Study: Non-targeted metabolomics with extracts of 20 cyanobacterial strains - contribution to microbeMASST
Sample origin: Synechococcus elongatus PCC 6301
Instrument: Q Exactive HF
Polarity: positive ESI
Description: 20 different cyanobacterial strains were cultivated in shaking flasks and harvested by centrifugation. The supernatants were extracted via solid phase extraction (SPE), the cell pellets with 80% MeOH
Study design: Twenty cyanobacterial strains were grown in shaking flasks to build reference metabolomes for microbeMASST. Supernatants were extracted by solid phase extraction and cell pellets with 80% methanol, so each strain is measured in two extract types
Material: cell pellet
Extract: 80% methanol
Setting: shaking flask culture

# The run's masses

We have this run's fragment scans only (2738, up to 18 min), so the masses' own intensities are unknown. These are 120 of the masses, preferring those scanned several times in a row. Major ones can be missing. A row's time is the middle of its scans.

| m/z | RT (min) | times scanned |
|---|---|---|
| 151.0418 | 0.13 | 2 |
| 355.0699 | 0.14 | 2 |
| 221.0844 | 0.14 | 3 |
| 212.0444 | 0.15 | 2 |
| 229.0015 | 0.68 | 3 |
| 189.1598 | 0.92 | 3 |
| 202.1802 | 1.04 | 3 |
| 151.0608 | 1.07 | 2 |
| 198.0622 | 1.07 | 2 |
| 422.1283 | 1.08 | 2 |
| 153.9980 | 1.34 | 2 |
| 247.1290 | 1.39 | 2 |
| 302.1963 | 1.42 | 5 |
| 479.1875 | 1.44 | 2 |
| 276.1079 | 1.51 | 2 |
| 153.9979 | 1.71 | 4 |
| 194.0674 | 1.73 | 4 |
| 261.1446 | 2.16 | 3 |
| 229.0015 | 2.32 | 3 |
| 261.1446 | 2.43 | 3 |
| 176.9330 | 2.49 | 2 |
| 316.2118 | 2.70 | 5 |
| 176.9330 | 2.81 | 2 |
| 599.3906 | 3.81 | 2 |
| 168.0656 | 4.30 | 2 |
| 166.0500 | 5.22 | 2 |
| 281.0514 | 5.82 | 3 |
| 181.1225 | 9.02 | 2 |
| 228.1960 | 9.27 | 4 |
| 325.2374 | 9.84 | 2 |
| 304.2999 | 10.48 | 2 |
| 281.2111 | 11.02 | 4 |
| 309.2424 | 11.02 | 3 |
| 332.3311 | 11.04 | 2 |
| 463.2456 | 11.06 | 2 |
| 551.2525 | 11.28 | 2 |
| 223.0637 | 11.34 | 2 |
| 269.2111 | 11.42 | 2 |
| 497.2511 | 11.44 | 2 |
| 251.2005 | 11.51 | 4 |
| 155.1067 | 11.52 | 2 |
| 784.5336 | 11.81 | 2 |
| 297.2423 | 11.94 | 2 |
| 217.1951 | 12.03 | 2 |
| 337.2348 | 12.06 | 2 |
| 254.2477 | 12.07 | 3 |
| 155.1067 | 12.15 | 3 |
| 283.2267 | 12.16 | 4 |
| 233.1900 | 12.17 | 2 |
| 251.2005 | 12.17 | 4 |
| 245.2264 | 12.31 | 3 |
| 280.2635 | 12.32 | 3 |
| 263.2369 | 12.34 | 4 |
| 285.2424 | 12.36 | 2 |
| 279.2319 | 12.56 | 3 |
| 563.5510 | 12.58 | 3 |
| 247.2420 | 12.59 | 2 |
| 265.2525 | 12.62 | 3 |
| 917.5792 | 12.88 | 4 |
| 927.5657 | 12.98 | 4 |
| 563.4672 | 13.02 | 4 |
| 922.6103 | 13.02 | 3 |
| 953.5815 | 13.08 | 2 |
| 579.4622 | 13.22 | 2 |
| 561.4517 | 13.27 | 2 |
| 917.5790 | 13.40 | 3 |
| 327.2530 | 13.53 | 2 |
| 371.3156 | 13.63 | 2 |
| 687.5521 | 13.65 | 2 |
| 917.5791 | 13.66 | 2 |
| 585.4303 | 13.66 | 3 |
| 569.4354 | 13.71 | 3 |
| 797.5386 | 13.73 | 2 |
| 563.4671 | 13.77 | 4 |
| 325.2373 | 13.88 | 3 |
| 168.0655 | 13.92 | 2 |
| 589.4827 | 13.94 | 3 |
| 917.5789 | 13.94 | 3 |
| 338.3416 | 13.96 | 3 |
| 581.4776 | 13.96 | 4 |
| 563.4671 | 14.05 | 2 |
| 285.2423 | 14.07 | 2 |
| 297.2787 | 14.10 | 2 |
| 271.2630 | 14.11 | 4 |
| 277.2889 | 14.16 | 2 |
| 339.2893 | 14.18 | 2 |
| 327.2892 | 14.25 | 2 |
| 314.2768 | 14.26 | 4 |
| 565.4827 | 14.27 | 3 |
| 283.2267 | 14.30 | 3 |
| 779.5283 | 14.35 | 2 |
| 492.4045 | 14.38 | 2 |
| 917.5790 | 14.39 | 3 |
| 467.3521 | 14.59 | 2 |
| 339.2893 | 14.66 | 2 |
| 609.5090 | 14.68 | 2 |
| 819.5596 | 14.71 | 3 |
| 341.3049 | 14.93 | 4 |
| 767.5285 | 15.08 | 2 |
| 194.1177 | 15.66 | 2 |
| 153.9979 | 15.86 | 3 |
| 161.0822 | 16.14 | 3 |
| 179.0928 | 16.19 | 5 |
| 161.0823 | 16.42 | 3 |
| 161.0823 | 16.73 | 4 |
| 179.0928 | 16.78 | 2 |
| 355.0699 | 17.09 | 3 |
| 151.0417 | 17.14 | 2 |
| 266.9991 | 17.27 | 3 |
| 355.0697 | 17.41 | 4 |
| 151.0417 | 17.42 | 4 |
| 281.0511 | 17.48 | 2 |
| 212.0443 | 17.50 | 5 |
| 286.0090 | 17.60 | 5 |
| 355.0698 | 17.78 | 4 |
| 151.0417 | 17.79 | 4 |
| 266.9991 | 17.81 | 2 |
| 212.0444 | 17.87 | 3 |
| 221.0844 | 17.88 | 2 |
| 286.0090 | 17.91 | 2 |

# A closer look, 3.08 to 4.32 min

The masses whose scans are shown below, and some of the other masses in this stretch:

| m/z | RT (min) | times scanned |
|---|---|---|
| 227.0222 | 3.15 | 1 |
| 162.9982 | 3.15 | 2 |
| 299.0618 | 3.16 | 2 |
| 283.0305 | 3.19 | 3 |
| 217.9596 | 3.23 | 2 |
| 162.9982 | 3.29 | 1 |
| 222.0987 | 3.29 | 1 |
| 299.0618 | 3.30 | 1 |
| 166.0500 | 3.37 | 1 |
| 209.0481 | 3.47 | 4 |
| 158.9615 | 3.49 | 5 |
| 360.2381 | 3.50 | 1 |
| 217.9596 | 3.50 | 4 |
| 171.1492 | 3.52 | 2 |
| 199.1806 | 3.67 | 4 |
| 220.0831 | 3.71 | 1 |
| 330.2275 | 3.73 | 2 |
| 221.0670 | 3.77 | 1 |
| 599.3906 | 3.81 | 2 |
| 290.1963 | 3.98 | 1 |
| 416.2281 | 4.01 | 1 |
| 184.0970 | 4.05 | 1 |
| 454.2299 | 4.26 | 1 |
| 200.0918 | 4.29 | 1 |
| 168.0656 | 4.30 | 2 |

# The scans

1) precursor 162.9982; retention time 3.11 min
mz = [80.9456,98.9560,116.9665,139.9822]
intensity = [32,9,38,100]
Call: Reads as inorganic or metal-containing ion. Estimated probability 0.80.

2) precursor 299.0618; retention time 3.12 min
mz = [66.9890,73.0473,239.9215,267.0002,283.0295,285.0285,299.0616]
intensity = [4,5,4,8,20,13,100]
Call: Reads as metal adduct ion. Estimated probability 0.52.

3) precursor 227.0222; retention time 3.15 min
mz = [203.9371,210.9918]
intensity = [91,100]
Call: Reads as inorganic or metal-containing ion. This scan alone may not settle the call. Estimated probability 0.78.

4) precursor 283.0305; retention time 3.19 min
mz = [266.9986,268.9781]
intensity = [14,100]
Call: Reads as inorganic or metal-containing ion. Estimated probability 0.80.

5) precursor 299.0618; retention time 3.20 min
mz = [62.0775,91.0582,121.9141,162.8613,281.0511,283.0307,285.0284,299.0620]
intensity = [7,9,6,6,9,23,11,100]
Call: Reads as metal adduct ion. Estimated probability 0.52.

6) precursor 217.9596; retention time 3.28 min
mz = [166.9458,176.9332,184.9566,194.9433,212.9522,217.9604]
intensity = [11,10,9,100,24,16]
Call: Reads as inorganic or metal-containing ion. Estimated probability 0.80.

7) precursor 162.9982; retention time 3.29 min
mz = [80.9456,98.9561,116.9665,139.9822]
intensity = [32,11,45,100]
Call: Reads as inorganic or metal-containing ion. Estimated probability 0.80.

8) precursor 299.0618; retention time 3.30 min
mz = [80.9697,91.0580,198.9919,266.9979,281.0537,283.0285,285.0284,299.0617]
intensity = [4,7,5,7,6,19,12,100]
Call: Reads as metal adduct ion. Estimated probability 0.52.

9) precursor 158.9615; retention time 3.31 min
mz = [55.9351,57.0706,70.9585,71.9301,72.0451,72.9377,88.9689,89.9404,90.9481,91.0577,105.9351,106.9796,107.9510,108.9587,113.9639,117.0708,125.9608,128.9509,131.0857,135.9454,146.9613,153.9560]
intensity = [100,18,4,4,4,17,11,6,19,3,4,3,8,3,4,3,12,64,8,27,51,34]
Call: Reads as salt cluster ion. Estimated probability 0.80.

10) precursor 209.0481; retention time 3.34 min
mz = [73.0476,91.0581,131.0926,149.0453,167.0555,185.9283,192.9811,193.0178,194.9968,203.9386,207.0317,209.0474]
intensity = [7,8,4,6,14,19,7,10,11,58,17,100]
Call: Reads as inorganic or metal-containing ion. This scan alone may not settle the call. Estimated probability 0.78.

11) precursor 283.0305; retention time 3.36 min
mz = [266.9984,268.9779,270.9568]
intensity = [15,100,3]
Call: Reads as inorganic or metal-containing ion. Estimated probability 0.80.

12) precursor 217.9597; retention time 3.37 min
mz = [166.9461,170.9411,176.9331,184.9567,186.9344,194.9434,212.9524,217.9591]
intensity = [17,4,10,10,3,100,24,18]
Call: Reads as inorganic or metal-containing ion. Estimated probability 0.80.

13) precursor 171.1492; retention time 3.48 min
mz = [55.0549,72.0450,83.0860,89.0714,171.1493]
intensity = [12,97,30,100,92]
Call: Likely formula C9H18N2O ([M+H]+, ion C9H19N2O+). Estimated probability 0.90.
Candidates for C9H18N2O [M+H]+, with the chance of each: 28% 3-Cyclohexyl-1,1-dimethylurea, CN(C)C(=O)NC1CCCCC1 | 72% something else
Assigned peaks: 55.0549: C4H7+ | 72.0450: C3H6NO+ (loss of C6H13N) | 83.0860: C6H11+ (loss of C3H8N2O) | 89.0714: C3H9N2O+ (loss of C6H10) | 171.1493: C9H19N2O+ (precursor)

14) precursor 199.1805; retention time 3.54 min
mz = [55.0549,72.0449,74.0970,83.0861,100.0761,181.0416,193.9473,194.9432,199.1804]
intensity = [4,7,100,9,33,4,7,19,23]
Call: Likely formula C11H22N2O ([M+H]+, ion C11H23N2O+). Estimated probability 0.94. Class: Organic carbonic acids and derivatives.
Candidates for C11H22N2O [M+H]+, with the chance of each: 20% 3-cyclohexyl-1,1-diethylurea, CCN(CC)C(=O)NC1CCCCC1 | 80% something else
Assigned peaks: 72.0449: C3H6NO+ | 74.0970: C4H12N+ | 83.0861: C6H11+ | 100.0761: C5H10NO+ (loss of C6H13N) | 199.1804: C11H23N2O+ (precursor)

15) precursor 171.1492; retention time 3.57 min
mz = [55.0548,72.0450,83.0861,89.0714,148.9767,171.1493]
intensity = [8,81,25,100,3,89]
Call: Likely formula C9H18N2O ([M+H]+, ion C9H19N2O+). Estimated probability 0.91.
Candidates for C9H18N2O [M+H]+, with the chance of each: 28% 3-Cyclohexyl-1,1-dimethylurea, CN(C)C(=O)NC1CCCCC1 | 72% something else
Assigned peaks: 55.0548: C4H7+ | 72.0450: C3H6NO+ (loss of C6H13N) | 83.0861: C6H11+ (loss of C3H8N2O) | 89.0714: C3H9N2O+ (loss of C6H10) | 171.1493: C9H19N2O+ (precursor)

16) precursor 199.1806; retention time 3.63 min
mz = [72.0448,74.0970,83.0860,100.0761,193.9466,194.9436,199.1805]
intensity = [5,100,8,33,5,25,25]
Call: Likely formula C11H22N2O ([M+H]+, ion C11H23N2O+). Estimated probability 0.94. Class: Organic carbonic acids and derivatives.
Candidates for C11H22N2O [M+H]+, with the chance of each: 20% 3-cyclohexyl-1,1-diethylurea, CCN(CC)C(=O)NC1CCCCC1 | 80% something else
Assigned peaks: 72.0448: C3H6NO+ | 74.0970: C4H12N+ | 83.0860: C6H11+ | 100.0761: C5H10NO+ (loss of C6H13N) | 199.1805: C11H23N2O+ (precursor)

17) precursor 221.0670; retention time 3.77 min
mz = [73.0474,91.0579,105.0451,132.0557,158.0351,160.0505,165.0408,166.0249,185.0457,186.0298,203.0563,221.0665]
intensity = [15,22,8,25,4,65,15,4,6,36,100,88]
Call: [M+H]+ of C9H8N4O3, probably 6-propionylpteridine-2,4(1H,3H)-dione, CCC(=O)c1cnc2[nH]c(=O)[nH]c(=O)c2n1. Estimated probability 0.90. Class: Pteridines and derivatives.
Candidates for C9H8N4O3 [M+H]+, with the chance of each: 90% 6-propionylpteridine-2,4(1H,3H)-dione, CCC(=O)c1cnc2[nH]c(=O)[nH]c(=O)c2n1 | 10% something else
Assigned peaks: 105.0451: C6H5N2+ | 132.0557: C7H6N3+ (loss of C2H3NO3) | 160.0505: C8H6N3O+ (loss of CH3NO2) | 165.0408: C6H5N4O2+ from *c1cnc2[nH]c(=O)[nH]c(=O)c2n1 | 185.0457: C9H5N4O+ (loss of 2 H2O) | 203.0563: C9H7N4O2+ (loss of H2O) | 221.0665: C9H9N4O3+ (precursor)

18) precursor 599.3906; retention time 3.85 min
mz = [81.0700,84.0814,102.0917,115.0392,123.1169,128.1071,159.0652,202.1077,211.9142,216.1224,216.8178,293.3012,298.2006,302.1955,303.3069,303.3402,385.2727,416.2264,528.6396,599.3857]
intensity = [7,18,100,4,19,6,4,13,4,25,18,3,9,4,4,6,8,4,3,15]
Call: Low-mass fragments fit 128.1071 C7H14NO+, 123.1169 C9H15+, 102.0917 C5H12NO+, 84.0814 C5H10N+, 81.0700 C6H9+. Often a marker: 84.0814 (lysine or pipecolate immonium); isomers are possible.

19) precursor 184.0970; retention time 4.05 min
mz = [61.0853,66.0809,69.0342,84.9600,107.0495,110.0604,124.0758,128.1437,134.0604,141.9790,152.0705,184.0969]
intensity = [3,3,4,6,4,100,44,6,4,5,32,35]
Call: Likely formula C9H13NO3 ([M+H]+, ion C9H14NO3+). Estimated probability 0.79.
Assigned peaks: 69.0342: C4H5O+ | 110.0604: C6H8NO+ (loss of C3H6O2) | 124.0758: C7H10NO+ (loss of C2H4O2) | 152.0705: C8H10NO2+ (loss of CH4O) | 184.0969: C9H14NO3+ (precursor)

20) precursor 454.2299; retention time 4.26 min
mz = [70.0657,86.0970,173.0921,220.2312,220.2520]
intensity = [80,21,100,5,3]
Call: Ion formula probably C20H32N5O7+. Estimated probability 0.56.
Assigned peaks: 70.0657: C4H8N+ | 86.0970: C5H12N+ | 173.0921: C7H13N2O3+

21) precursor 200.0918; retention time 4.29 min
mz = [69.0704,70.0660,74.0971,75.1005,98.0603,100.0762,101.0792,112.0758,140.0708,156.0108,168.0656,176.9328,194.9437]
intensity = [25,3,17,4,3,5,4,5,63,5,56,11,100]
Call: Ion formula probably C9H14NO4+. Estimated probability 0.74.
Assigned peaks: 69.0704: C5H9+ | 100.0762: C5H10NO+ | 112.0758: C6H10NO+ (loss of C3H4O3) | 140.0708: C7H10NO2+ (loss of C2H4O2) | 168.0656: C8H10NO3+ (loss of CH4O)

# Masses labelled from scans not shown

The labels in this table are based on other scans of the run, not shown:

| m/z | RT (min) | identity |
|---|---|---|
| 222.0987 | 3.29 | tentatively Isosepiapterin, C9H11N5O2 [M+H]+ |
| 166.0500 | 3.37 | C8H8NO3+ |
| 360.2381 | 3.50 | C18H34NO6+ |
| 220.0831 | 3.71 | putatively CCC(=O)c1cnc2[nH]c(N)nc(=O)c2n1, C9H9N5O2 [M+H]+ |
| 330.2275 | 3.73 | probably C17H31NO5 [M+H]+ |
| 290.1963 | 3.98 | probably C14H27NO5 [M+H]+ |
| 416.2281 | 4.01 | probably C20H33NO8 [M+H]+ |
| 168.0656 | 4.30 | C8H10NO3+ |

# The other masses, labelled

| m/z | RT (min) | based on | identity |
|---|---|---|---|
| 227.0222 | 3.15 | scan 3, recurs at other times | probably an inorganic or metal-containing ion (perhaps background, or a peak's tail) |
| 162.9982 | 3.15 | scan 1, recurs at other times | probably an inorganic or metal-containing ion (perhaps background, or a peak's tail) |
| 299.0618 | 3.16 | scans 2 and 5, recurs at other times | probably a metal adduct ion (perhaps background, or a peak's tail) |
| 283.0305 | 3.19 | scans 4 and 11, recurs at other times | probably an inorganic or metal-containing ion (perhaps background, or a peak's tail) |
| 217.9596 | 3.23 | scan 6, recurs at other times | probably an inorganic or metal-containing ion (perhaps background, or a peak's tail) |
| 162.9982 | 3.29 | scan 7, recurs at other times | probably an inorganic or metal-containing ion (perhaps background, or a peak's tail) |
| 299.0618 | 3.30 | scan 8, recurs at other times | probably a metal adduct ion (perhaps background, or a peak's tail) |
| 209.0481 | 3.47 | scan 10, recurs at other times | probably an inorganic or metal-containing ion (perhaps background, or a peak's tail) |
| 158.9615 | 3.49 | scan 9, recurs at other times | probably a salt cluster ion (perhaps background, or a peak's tail) |
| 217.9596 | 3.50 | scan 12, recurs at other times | probably an inorganic or metal-containing ion (perhaps background, or a peak's tail) |
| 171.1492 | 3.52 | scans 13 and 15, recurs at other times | probably C9H18N2O [M+H]+ (perhaps background, or a peak's tail) |
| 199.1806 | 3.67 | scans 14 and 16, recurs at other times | probably C11H22N2O [M+H]+ (perhaps background, or a peak's tail) |
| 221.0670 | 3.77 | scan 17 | likely 6-propionylpteridine-2,4(1H,3H)-dione, C9H8N4O3 [M+H]+ |
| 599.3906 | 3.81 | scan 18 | unknown |
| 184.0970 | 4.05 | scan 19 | probably C9H13NO3 [M+H]+ |
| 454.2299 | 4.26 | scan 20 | tentatively C20H32N5O7+ |
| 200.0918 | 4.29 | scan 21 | tentatively C9H14NO4+ |